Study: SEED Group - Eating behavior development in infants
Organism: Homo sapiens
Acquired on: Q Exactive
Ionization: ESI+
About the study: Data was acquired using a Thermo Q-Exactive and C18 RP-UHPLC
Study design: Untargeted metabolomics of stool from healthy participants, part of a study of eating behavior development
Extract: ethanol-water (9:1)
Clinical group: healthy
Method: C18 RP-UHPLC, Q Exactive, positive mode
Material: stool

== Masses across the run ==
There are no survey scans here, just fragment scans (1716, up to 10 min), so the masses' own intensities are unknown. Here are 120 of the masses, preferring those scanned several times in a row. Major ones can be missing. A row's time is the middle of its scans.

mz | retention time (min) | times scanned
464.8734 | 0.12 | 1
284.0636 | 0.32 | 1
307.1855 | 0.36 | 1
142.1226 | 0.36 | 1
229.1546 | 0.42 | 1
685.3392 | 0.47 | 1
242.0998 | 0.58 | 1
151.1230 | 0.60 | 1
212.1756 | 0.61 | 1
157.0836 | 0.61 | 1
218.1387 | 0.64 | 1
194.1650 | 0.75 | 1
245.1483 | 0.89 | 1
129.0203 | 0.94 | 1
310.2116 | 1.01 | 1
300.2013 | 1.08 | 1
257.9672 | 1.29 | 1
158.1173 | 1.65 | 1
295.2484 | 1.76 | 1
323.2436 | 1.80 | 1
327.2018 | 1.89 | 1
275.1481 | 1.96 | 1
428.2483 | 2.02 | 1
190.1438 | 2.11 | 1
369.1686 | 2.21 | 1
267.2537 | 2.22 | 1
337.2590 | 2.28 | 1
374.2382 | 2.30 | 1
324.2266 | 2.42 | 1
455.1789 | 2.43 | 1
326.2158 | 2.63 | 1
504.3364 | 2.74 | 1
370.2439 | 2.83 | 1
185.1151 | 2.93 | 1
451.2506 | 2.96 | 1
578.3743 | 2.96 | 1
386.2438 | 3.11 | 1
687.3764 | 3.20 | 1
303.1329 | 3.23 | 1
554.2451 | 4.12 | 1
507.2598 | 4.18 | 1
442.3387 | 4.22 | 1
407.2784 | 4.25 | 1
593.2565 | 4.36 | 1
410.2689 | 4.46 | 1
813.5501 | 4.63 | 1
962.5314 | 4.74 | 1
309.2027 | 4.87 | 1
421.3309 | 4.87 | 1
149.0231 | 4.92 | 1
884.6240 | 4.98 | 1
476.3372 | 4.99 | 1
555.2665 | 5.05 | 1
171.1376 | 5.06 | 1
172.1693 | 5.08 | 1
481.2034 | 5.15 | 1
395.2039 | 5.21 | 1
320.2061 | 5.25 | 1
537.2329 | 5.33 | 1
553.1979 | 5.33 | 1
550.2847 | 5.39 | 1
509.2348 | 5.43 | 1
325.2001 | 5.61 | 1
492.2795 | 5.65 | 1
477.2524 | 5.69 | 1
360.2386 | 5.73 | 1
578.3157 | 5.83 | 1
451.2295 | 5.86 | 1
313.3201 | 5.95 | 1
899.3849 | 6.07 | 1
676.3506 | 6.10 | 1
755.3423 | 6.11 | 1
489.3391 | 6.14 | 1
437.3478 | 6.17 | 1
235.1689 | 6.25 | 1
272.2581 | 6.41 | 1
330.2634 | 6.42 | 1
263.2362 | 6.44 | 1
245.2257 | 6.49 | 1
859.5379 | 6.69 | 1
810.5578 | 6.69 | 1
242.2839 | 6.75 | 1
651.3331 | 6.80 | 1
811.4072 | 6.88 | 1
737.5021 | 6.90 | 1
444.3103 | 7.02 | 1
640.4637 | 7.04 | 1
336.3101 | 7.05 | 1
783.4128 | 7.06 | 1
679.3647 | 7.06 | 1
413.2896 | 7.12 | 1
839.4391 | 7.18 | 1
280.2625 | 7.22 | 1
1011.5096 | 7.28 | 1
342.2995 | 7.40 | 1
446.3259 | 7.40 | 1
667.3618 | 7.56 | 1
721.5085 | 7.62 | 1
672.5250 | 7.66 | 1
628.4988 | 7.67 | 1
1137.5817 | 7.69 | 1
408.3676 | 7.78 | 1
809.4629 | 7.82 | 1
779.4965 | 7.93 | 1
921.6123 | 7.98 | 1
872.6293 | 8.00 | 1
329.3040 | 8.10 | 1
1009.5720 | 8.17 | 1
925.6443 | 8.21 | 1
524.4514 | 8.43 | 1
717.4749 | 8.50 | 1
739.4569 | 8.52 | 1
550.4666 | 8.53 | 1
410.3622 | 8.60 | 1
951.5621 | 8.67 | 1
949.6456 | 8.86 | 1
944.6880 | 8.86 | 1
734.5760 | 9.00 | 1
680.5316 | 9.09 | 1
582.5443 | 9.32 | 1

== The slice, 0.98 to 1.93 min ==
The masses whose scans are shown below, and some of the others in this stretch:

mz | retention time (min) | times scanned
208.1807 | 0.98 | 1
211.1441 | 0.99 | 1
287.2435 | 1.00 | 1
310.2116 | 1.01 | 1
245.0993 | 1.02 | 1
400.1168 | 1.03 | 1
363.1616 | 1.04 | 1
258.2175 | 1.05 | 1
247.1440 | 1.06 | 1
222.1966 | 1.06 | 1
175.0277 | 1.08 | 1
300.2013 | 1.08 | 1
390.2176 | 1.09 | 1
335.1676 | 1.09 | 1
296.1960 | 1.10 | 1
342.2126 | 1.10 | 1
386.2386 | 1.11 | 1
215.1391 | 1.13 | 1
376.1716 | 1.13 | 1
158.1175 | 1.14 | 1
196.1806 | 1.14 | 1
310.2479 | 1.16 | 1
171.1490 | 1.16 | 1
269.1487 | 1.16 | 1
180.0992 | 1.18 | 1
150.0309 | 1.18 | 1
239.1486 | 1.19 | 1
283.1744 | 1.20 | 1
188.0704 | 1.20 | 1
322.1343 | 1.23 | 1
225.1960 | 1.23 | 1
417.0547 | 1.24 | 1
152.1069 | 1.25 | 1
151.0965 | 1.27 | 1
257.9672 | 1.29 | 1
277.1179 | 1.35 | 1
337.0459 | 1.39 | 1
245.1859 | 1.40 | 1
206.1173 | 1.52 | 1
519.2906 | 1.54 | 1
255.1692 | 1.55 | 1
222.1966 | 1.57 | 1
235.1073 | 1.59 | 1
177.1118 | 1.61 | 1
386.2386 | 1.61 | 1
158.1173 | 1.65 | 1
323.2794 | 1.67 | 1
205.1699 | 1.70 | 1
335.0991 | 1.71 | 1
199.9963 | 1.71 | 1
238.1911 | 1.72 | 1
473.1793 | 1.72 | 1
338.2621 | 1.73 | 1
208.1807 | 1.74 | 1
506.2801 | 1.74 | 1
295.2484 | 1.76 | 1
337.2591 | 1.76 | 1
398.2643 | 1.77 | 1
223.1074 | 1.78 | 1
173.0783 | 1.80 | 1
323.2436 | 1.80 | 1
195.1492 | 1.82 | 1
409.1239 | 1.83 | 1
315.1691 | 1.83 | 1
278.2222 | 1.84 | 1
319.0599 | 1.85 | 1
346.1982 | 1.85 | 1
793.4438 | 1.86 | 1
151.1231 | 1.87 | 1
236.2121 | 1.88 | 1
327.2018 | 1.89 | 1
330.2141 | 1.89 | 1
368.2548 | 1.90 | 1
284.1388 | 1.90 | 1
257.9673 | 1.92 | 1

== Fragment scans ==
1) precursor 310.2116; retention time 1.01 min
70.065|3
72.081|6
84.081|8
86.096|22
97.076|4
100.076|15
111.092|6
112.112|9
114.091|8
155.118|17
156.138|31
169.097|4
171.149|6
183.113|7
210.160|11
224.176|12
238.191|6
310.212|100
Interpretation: Ion C16H28N3O3+, likely [M+H]+ of C16H27N3O3; structure open.
Assigned peaks: 310.212 = C16H28N3O3+ precursor | 238.191 = C13H24N3O+ | 224.176 = C12H22N3O+ | 210.160 = C11H20N3O+ | 183.113 = C9H15N2O2+ | 171.149 = C9H19N2O+ | 169.097 = C8H13N2O2+ | 156.138 = C9H18NO+ | 155.118 = C8H15N2O+ | 114.091 = C6H12NO+ | 112.112 = C7H14N+ | 111.092 = C6H11N2+ | 100.076 = C5H10NO+ | 97.076 = C5H9N2+ | 86.096 = C5H12N+ | 84.081 = C5H10N+ | 72.081 = C4H10N+ | 70.065 = C4H8N+

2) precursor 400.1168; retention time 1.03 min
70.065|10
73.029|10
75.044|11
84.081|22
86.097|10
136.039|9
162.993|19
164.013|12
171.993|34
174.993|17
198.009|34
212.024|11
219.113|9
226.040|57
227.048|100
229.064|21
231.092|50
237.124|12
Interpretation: Tentative formulas, best first: C16H22N3O7S+ 0.51. Top candidate: [M+H]+ of C16H21N3O7S. Under C16H22N3O7S+: assigned product ions: 237.124 C12H17N2O3+, 229.064 C9H13N2O3S+, 227.048 C9H11N2O3S+, 219.113 C12H15N2O2+, 136.039 C7H6NO2+, 86.097 C5H12N+, 84.081 C5H10N+, 75.044 C3H7O2+, 73.029 C3H5O2+, 70.065 C4H8N+.

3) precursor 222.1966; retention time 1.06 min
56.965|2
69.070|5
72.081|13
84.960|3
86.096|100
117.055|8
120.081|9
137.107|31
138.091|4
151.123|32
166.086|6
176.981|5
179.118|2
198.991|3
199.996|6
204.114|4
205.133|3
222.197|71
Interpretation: Ion formula C13H24N3+; adduct and structure open.
Assigned peaks: 222.197 = C13H24N3+ precursor | 151.123 = C9H15N2+ | 137.107 = C8H13N2+ | 120.081 = C8H10N+ | 86.096 = C5H12N+ | 72.081 = C4H10N+ | 69.070 = C5H9+

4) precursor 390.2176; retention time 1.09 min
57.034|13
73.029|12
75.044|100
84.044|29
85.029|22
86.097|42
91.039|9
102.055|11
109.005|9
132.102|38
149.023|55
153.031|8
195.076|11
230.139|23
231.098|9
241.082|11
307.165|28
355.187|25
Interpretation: Small ions: 132.102 C6H14NO2+, 102.055 C4H8NO2+, 91.039 C3H7O3+, 86.097 C5H12N+, 85.029 C4H5O2+, 84.044 C4H6NO+, 75.044 C3H7O2+, 73.029 C3H5O2+, 57.034 C3H5O+. Commonly read as 86.097 (leucine or isoleucine immonium), 84.044 (glutamate or glutamine fragment), though other structures fit.

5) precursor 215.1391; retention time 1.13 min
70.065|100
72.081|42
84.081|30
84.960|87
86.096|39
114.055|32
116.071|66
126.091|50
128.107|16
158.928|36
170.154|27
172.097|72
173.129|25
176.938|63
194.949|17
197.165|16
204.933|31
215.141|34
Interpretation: Ion C10H19N2O3+, likely [M+H]+ of C10H18N2O3; structure open. Likely class: Carboxylic acids and derivatives.
Assigned peaks: 215.141 = C10H19N2O3+ precursor | 173.129 = C8H17N2O2+ | 172.097 = C8H14NO3+ | 128.107 = C7H14NO+ | 126.091 = C7H12NO+ | 116.071 = C5H10NO2+ | 114.055 = C5H8NO2+ | 86.096 = C5H12N+ | 84.081 = C5H10N+ | 72.081 = C4H10N+ | 70.065 = C4H8N+

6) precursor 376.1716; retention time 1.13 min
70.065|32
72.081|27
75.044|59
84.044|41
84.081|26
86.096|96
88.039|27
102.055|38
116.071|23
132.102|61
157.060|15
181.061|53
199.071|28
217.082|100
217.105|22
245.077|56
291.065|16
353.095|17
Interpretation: Ion C15H26N3O8+, likely [M+H]+ of C15H25N3O8; structure open. Likely class: Polypeptides.
Chance of each structure for C15H25N3O8 [M+H]+: Asp-Glu-Leu, CC(C)CC(NC(=O)C(CCC(=O)O)NC(=O)C(N)CC(=O)O)C(=O)O, p=0.10 | Asp-Glu-Ile, CCC(C)C(NC(=O)C(CCC(=O)O)NC(=O)C(N)CC(=O)O)C(=O)O, p=0.07 | Glu-Asp-Ile, CCC(C)C(NC(=O)C(CC(=O)O)NC(=O)C(N)CCC(=O)O)C(=O)O, p=0.04 | other, p=0.79
Assigned peaks: 245.077 = C9H13N2O6+ | 217.082 = C8H13N2O5+ | 199.071 = C8H11N2O4+ | 181.061 = C8H9N2O3+ | 157.060 = C6H9N2O3+ | 132.102 = C6H14NO2+ | 116.071 = C5H10NO2+ | 102.055 = C4H8NO2+ | 88.039 = C3H6NO2+ | 86.096 = C5H12N+ | 84.081 = C5H10N+ | 84.044 = C4H6NO+ | 75.044 = C3H7O2+ | 72.081 = C4H10N+ | 70.065 = C4H8N+

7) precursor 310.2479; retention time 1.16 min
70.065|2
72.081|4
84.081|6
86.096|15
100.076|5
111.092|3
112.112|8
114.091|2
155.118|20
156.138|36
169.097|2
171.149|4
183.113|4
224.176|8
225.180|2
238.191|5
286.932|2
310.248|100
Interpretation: Tentative composition C17H32N3O2+.
Assigned peaks: 310.248 = C17H32N3O2+ precursor | 238.191 = C13H24N3O+ | 224.176 = C12H22N3O+ | 183.113 = C9H15N2O2+ | 171.149 = C9H19N2O+ | 169.097 = C8H13N2O2+ | 156.138 = C9H18NO+ | 155.118 = C8H15N2O+ | 114.091 = C6H12NO+ | 112.112 = C7H14N+ | 111.092 = C6H11N2+ | 100.076 = C5H10NO+ | 86.096 = C5H12N+ | 84.081 = C5H10N+ | 72.081 = C4H10N+ | 70.065 = C4H8N+

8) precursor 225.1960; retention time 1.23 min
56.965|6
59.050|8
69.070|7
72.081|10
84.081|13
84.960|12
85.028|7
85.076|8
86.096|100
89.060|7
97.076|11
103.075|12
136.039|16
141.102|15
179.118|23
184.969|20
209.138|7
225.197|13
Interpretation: Tentative composition C13H25N2O+.
Assigned peaks: 225.197 = C13H25N2O+ precursor | 141.102 = C7H13N2O+ | 97.076 = C5H9N2+ | 86.096 = C5H12N+ | 85.076 = C4H9N2+ | 84.081 = C5H10N+ | 72.081 = C4H10N+ | 69.070 = C5H9+ | 59.050 = C3H7O+

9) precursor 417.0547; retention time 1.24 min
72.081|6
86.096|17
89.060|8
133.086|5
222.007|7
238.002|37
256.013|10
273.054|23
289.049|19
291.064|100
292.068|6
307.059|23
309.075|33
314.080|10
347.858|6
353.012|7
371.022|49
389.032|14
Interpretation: Small ions: 89.060 C4H9O2+, 86.096 C5H12N+, 72.081 C4H10N+. Commonly read as 86.096 (leucine or isoleucine immonium), though other structures fit.

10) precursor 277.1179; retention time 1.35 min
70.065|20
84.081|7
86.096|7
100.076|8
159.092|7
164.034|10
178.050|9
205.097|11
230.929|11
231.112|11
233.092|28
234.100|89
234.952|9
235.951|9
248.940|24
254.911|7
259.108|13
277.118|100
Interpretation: Tentative composition C14H17N2O4+.
Assigned peaks: 277.118 = C14H17N2O4+ precursor | 259.108 = C14H15N2O3+ | 234.100 = C12H14N2O3+• | 233.092 = C12H13N2O3+ | 231.112 = C13H15N2O2+ | 205.097 = C11H13N2O2+ | 178.050 = C9H8NO3+ | 164.034 = C8H6NO3+ | 159.092 = C10H11N2+ | 100.076 = C5H10NO+ | 86.096 = C5H12N+ | 84.081 = C5H10N+ | 70.065 = C4H8N+

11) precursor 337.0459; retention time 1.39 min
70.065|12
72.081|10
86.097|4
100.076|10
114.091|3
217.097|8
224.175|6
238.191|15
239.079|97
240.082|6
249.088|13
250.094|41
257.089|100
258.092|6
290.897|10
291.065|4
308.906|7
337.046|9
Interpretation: Losses from the precursor: SO3 to 257.089. Small ions: 72.081 C4H10N+, 70.065 C4H8N+. Tentative formulas, best first: C12H14N2NaO6S+ 0.10.

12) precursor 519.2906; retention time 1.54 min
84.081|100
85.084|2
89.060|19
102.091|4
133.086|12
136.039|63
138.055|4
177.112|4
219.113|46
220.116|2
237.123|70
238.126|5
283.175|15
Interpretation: Small ions: 89.060 C4H9O2+, 84.081 C5H10N+. Commonly read as 89.060 (polyethylene glycol unit), 84.081 (lysine or pipecolate immonium), though other structures fit.

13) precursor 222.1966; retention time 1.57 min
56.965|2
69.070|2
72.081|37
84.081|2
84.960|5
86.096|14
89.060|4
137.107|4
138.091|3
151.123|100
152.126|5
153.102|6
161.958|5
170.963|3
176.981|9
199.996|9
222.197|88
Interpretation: Tentative composition C13H24N3+. This spectrum alone may not be enough to confirm it.
Assigned peaks: 222.197 = C13H24N3+ precursor | 151.123 = C9H15N2+ | 86.096 = C5H12N+ | 72.081 = C4H10N+

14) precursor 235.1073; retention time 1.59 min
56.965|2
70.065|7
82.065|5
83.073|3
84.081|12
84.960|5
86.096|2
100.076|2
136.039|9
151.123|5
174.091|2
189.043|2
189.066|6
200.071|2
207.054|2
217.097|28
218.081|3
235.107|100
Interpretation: Ion C12H15N2O3+, likely [M+H]+ of C12H14N2O3; structure open.
Chance of each structure for C12H14N2O3 [M+H]+: Kleboxymycin, O=C1c2cccc(O)c2NC(O)C2CCCN12, p=0.45 | O=C1c2cc(O)ccc2NC(O)C2CCCN12 (in silico), p=0.05 | other, p=0.50
Assigned peaks: 235.107 = C12H15N2O3+ precursor | 218.081 = C12H12NO3+ | 217.097 = C12H13N2O2+ | 200.071 = C12H10NO2+ | 189.066 = C10H9N2O2+ | 174.091 = C11H12NO+ | 151.123 = C9H15N2+ | 136.039 = C7H6NO2+ | 100.076 = C5H10NO+ | 84.081 = C5H10N+ | 82.065 = C5H8N+ | 70.065 = C4H8N+

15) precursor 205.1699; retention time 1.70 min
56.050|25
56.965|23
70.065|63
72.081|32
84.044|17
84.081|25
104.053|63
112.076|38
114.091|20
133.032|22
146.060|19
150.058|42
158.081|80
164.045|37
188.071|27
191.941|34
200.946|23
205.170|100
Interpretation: Tentative composition C13H21N2+. Another ion of the same compound would help confirm this. Much of the strong signal is not assigned to this ion.

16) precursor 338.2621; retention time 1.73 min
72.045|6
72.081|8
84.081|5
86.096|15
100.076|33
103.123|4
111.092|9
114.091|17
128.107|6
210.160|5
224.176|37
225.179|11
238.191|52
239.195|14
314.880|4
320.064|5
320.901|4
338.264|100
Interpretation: Tentative composition C18H33N4O2+. What was isolated is the M+1 isotope of that ion.

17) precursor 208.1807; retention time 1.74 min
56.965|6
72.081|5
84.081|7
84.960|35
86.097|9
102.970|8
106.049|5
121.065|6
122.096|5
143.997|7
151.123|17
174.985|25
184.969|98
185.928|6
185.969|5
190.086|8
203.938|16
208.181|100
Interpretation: Tentative composition C12H22N3+. This spectrum alone may not be enough to confirm it. Much of the strong signal is not assigned to this ion.

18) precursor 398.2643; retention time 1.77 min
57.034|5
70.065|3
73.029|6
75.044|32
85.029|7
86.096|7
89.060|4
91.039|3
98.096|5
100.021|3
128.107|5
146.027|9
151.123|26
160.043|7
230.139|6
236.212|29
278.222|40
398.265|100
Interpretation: Losses from the precursor: C6H10O5 to 236.212. Small ions: 151.123 C9H15N2+, 128.107 C7H14NO+, 98.096 C6H12N+, 91.039 C3H7O3+, 89.060 C4H9O2+, 86.096 C5H12N+, 85.029 C4H5O2+, 75.044 C3H7O2+, 73.029 C3H5O2+, 70.065 C4H8N+, 57.034 C3H5O+. Commonly read as 86.096 (leucine or isoleucine immonium), though other structures fit. Tentative formulas, best first: C20H36N3O5+ 0.38.

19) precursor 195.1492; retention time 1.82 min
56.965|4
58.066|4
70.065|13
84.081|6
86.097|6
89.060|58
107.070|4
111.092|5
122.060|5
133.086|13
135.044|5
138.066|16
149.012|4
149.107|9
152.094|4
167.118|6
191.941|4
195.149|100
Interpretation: Tentative composition C11H19N2O+. Another ion of the same compound would help confirm this.

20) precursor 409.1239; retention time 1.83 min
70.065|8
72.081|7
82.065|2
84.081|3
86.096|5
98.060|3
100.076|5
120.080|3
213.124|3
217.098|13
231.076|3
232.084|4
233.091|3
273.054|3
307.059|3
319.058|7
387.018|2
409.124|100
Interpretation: Losses from the precursor: C6H8O6 to 233.091. Small ions: 120.080 C8H10N+, 100.076 C5H10NO+, 98.060 C5H8NO+, 86.096 C5H12N+, 84.081 C5H10N+, 82.065 C5H8N+, 72.081 C4H10N+, 70.065 C4H8N+. Commonly read as 120.080 (phenylalanine immonium), 86.096 (leucine or isoleucine immonium), 84.081 (lysine or pipecolate immonium), though other structures fit.

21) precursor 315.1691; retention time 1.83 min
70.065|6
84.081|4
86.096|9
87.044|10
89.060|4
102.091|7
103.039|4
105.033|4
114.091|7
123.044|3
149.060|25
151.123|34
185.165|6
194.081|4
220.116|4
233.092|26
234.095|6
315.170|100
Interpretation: Small ions: 151.123 C9H15N2+, 123.044 C7H7O2+, 114.091 C6H12NO+, 103.039 C4H7O3+, 102.091 C5H12NO+, 89.060 C4H9O2+, 87.044 C4H7O2+, 86.096 C5H12N+, 84.081 C5H10N+, 70.065 C4H8N+. Commonly read as 86.096 (leucine or isoleucine immonium), 70.065 (proline immonium), though other structures fit. Tentative formulas, best first: C18H23N2O3+ 0.31.

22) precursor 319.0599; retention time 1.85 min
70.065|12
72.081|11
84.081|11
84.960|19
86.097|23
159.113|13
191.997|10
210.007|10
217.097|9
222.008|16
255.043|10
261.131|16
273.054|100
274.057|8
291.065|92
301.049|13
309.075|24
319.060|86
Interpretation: Losses from the precursor: H2O to 301.049, CO to 291.065, CH2O2 to 273.054, CH2O2 + H2O to 255.043. Small ions: 86.097 C5H12N+, 84.081 C5H10N+, 72.081 C4H10N+, 70.065 C4H8N+. Commonly read as 86.097 (leucine or isoleucine immonium), though other structures fit. Tentative formulas, best first: C13H17Cl2N2O3+ 0.29; C11H15N2O7S+ 0.19.

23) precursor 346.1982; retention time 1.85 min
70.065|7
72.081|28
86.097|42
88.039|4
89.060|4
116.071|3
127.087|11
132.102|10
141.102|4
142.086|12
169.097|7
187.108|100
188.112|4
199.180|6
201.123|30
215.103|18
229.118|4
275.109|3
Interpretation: Ion C15H28N3O6+, likely [M+H]+ of C15H27N3O6; structure open. Likely class: Polypeptides.
Chance of each structure for C15H27N3O6 [M+H]+: Val-Asp-Ile, CCC(C)C(NC(=O)C(CC(=O)O)NC(=O)C(N)C(C)C)C(=O)O, p=0.09 | Val-Asp-Leu, CC(C)CC(NC(=O)C(CC(=O)O)NC(=O)C(N)C(C)C)C(=O)O, p=0.07 | other, p=0.84
Assigned peaks: 229.118 = C10H17N2O4+ | 215.103 = C9H15N2O4+ | 201.123 = C9H17N2O3+ | 199.180 = C11H23N2O+ | 187.108 = C8H15N2O3+ | 169.097 = C8H13N2O2+ | 142.086 = C7H12NO2+ | 141.102 = C7H13N2O+ | 132.102 = C6H14NO2+ | 127.087 = C6H11N2O+ | 88.039 = C3H6NO2+ | 86.097 = C5H12N+ | 72.081 = C4H10N+ | 70.065 = C4H8N+

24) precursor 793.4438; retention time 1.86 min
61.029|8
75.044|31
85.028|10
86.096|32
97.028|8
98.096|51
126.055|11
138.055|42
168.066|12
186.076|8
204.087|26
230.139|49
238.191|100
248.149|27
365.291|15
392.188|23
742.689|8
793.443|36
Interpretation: Small ions: 168.066 C8H10NO3+, 138.055 C7H8NO2+, 98.096 C6H12N+, 97.028 C5H5O2+, 86.096 C5H12N+, 85.028 C4H5O2+, 75.044 C3H7O2+, 61.029 C2H5O2+. Commonly read as 86.096 (leucine or isoleucine immonium), though other structures fit.

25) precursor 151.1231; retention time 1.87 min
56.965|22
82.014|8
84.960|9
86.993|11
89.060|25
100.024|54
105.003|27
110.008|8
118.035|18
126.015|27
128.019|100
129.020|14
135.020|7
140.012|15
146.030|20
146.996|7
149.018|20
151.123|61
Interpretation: Tentative composition C9H15N2+. May be an in-source fragment. Much of the strong signal is not assigned to this ion.

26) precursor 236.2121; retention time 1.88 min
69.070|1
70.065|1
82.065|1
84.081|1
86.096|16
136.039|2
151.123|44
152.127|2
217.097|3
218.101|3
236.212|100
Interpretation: Ion formula C14H26N3+; adduct and structure open.
Assigned peaks: 236.212 = C14H26N3+ precursor | 151.123 = C9H15N2+ | 86.096 = C5H12N+

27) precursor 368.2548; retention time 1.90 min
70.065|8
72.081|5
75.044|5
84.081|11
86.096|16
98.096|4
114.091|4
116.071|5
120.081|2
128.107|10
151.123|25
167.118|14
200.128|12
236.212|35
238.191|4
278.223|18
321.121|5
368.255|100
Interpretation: Tentative composition C19H34N3O4+.
Assigned peaks: 368.255 = C19H34N3O4+ precursor | 278.223 = C16H28N3O+ | 238.191 = C13H24N3O+ | 236.212 = C14H26N3+ | 200.128 = C10H18NO3+ | 167.118 = C9H15N2O+ | 151.123 = C9H15N2+ | 128.107 = C7H14NO+ | 120.081 = C8H10N+ | 116.071 = C5H10NO2+ | 114.091 = C6H12NO+ | 98.096 = C6H12N+ | 86.096 = C5H12N+ | 84.081 = C5H10N+ | 75.044 = C3H7O2+ | 72.081 = C4H10N+ | 70.065 = C4H8N+

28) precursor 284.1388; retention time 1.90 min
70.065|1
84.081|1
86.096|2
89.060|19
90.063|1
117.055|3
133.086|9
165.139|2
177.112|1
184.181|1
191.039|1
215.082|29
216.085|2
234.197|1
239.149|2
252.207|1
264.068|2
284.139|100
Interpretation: Ion C16H18N3O2+, likely [M+H]+ of C16H17N3O2; structure open.
Assigned peaks: 284.139 = C16H18N3O2+ precursor | 215.082 = C12H11N2O2+ | 86.096 = C5H12N+ | 70.065 = C4H8N+

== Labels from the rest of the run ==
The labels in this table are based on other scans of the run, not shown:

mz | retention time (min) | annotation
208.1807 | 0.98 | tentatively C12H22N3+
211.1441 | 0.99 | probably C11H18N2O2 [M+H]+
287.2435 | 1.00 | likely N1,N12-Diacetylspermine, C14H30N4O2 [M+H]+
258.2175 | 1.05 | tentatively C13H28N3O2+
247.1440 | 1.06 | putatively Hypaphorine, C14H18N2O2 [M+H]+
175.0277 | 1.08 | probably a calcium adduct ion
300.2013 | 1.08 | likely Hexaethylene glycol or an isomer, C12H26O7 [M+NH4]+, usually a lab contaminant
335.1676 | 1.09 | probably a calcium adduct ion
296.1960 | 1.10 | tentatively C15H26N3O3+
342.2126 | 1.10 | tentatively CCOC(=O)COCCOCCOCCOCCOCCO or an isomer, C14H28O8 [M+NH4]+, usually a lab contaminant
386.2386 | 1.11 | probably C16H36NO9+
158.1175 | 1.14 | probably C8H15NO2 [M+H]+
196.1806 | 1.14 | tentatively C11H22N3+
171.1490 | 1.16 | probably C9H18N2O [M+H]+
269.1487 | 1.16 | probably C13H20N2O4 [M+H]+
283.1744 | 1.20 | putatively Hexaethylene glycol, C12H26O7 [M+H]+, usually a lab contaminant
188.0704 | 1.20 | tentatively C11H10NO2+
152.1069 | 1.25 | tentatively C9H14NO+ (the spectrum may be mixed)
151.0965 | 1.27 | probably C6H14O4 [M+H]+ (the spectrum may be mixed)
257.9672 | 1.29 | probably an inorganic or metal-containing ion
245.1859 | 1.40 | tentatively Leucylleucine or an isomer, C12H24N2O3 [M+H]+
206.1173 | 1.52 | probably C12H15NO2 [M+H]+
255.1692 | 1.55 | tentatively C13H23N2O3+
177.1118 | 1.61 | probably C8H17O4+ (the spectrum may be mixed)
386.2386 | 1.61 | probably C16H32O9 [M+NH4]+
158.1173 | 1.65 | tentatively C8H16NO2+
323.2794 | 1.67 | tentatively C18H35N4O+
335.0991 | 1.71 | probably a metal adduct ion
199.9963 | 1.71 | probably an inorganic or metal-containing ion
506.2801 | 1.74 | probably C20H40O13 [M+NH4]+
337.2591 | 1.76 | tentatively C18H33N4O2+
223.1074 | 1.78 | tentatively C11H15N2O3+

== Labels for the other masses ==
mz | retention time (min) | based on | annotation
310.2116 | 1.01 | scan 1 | probably C16H27N3O3 [M+H]+
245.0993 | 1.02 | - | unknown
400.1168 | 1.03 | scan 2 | unknown
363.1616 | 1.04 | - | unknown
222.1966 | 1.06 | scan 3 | C13H24N3+
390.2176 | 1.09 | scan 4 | unknown
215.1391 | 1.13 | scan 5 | probably C10H18N2O3 [M+H]+
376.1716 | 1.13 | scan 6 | probably C15H25N3O8 [M+H]+
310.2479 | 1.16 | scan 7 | tentatively C17H32N3O2+
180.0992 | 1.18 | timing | probably [M+Na]+ of the molecule that gives 158.1175 (C8H15NO2)
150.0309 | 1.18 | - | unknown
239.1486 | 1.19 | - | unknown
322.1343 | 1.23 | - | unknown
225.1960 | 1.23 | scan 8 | tentatively C13H25N2O+
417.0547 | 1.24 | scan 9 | unknown
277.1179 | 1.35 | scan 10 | tentatively C14H17N2O4+
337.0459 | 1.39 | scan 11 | unknown
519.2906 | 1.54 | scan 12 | unknown
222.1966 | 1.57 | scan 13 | tentatively C13H24N3+
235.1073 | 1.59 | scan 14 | probably C12H14N2O3 [M+H]+
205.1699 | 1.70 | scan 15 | tentatively C13H21N2+ (the spectrum may be mixed)
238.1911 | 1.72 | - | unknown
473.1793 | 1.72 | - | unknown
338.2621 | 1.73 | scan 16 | perhaps an isotope peak of C18H33N4O2+
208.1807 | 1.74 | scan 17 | tentatively C12H22N3+ (the spectrum may be mixed)
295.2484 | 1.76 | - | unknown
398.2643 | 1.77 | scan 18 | unknown
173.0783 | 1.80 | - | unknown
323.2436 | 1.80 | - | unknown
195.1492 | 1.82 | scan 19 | tentatively C11H19N2O+
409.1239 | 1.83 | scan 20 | unknown
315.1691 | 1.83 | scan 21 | unknown
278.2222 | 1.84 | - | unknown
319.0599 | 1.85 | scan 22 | unknown
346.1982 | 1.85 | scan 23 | probably C15H27N3O6 [M+H]+
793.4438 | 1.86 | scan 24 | unknown
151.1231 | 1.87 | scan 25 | tentatively C9H15N2+ (the spectrum may be mixed)
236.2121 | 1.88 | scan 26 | C14H26N3+
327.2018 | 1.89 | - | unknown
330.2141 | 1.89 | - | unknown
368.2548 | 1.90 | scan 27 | tentatively C19H34N3O4+
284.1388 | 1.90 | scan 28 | probably C16H17N3O2 [M+H]+
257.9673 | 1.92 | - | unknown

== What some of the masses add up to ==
- At 1.14 min, 2 masses probably come from one molecule, C8H15NO2: 158.1175 [M+H]+ and 180.0992 [M+Na]+.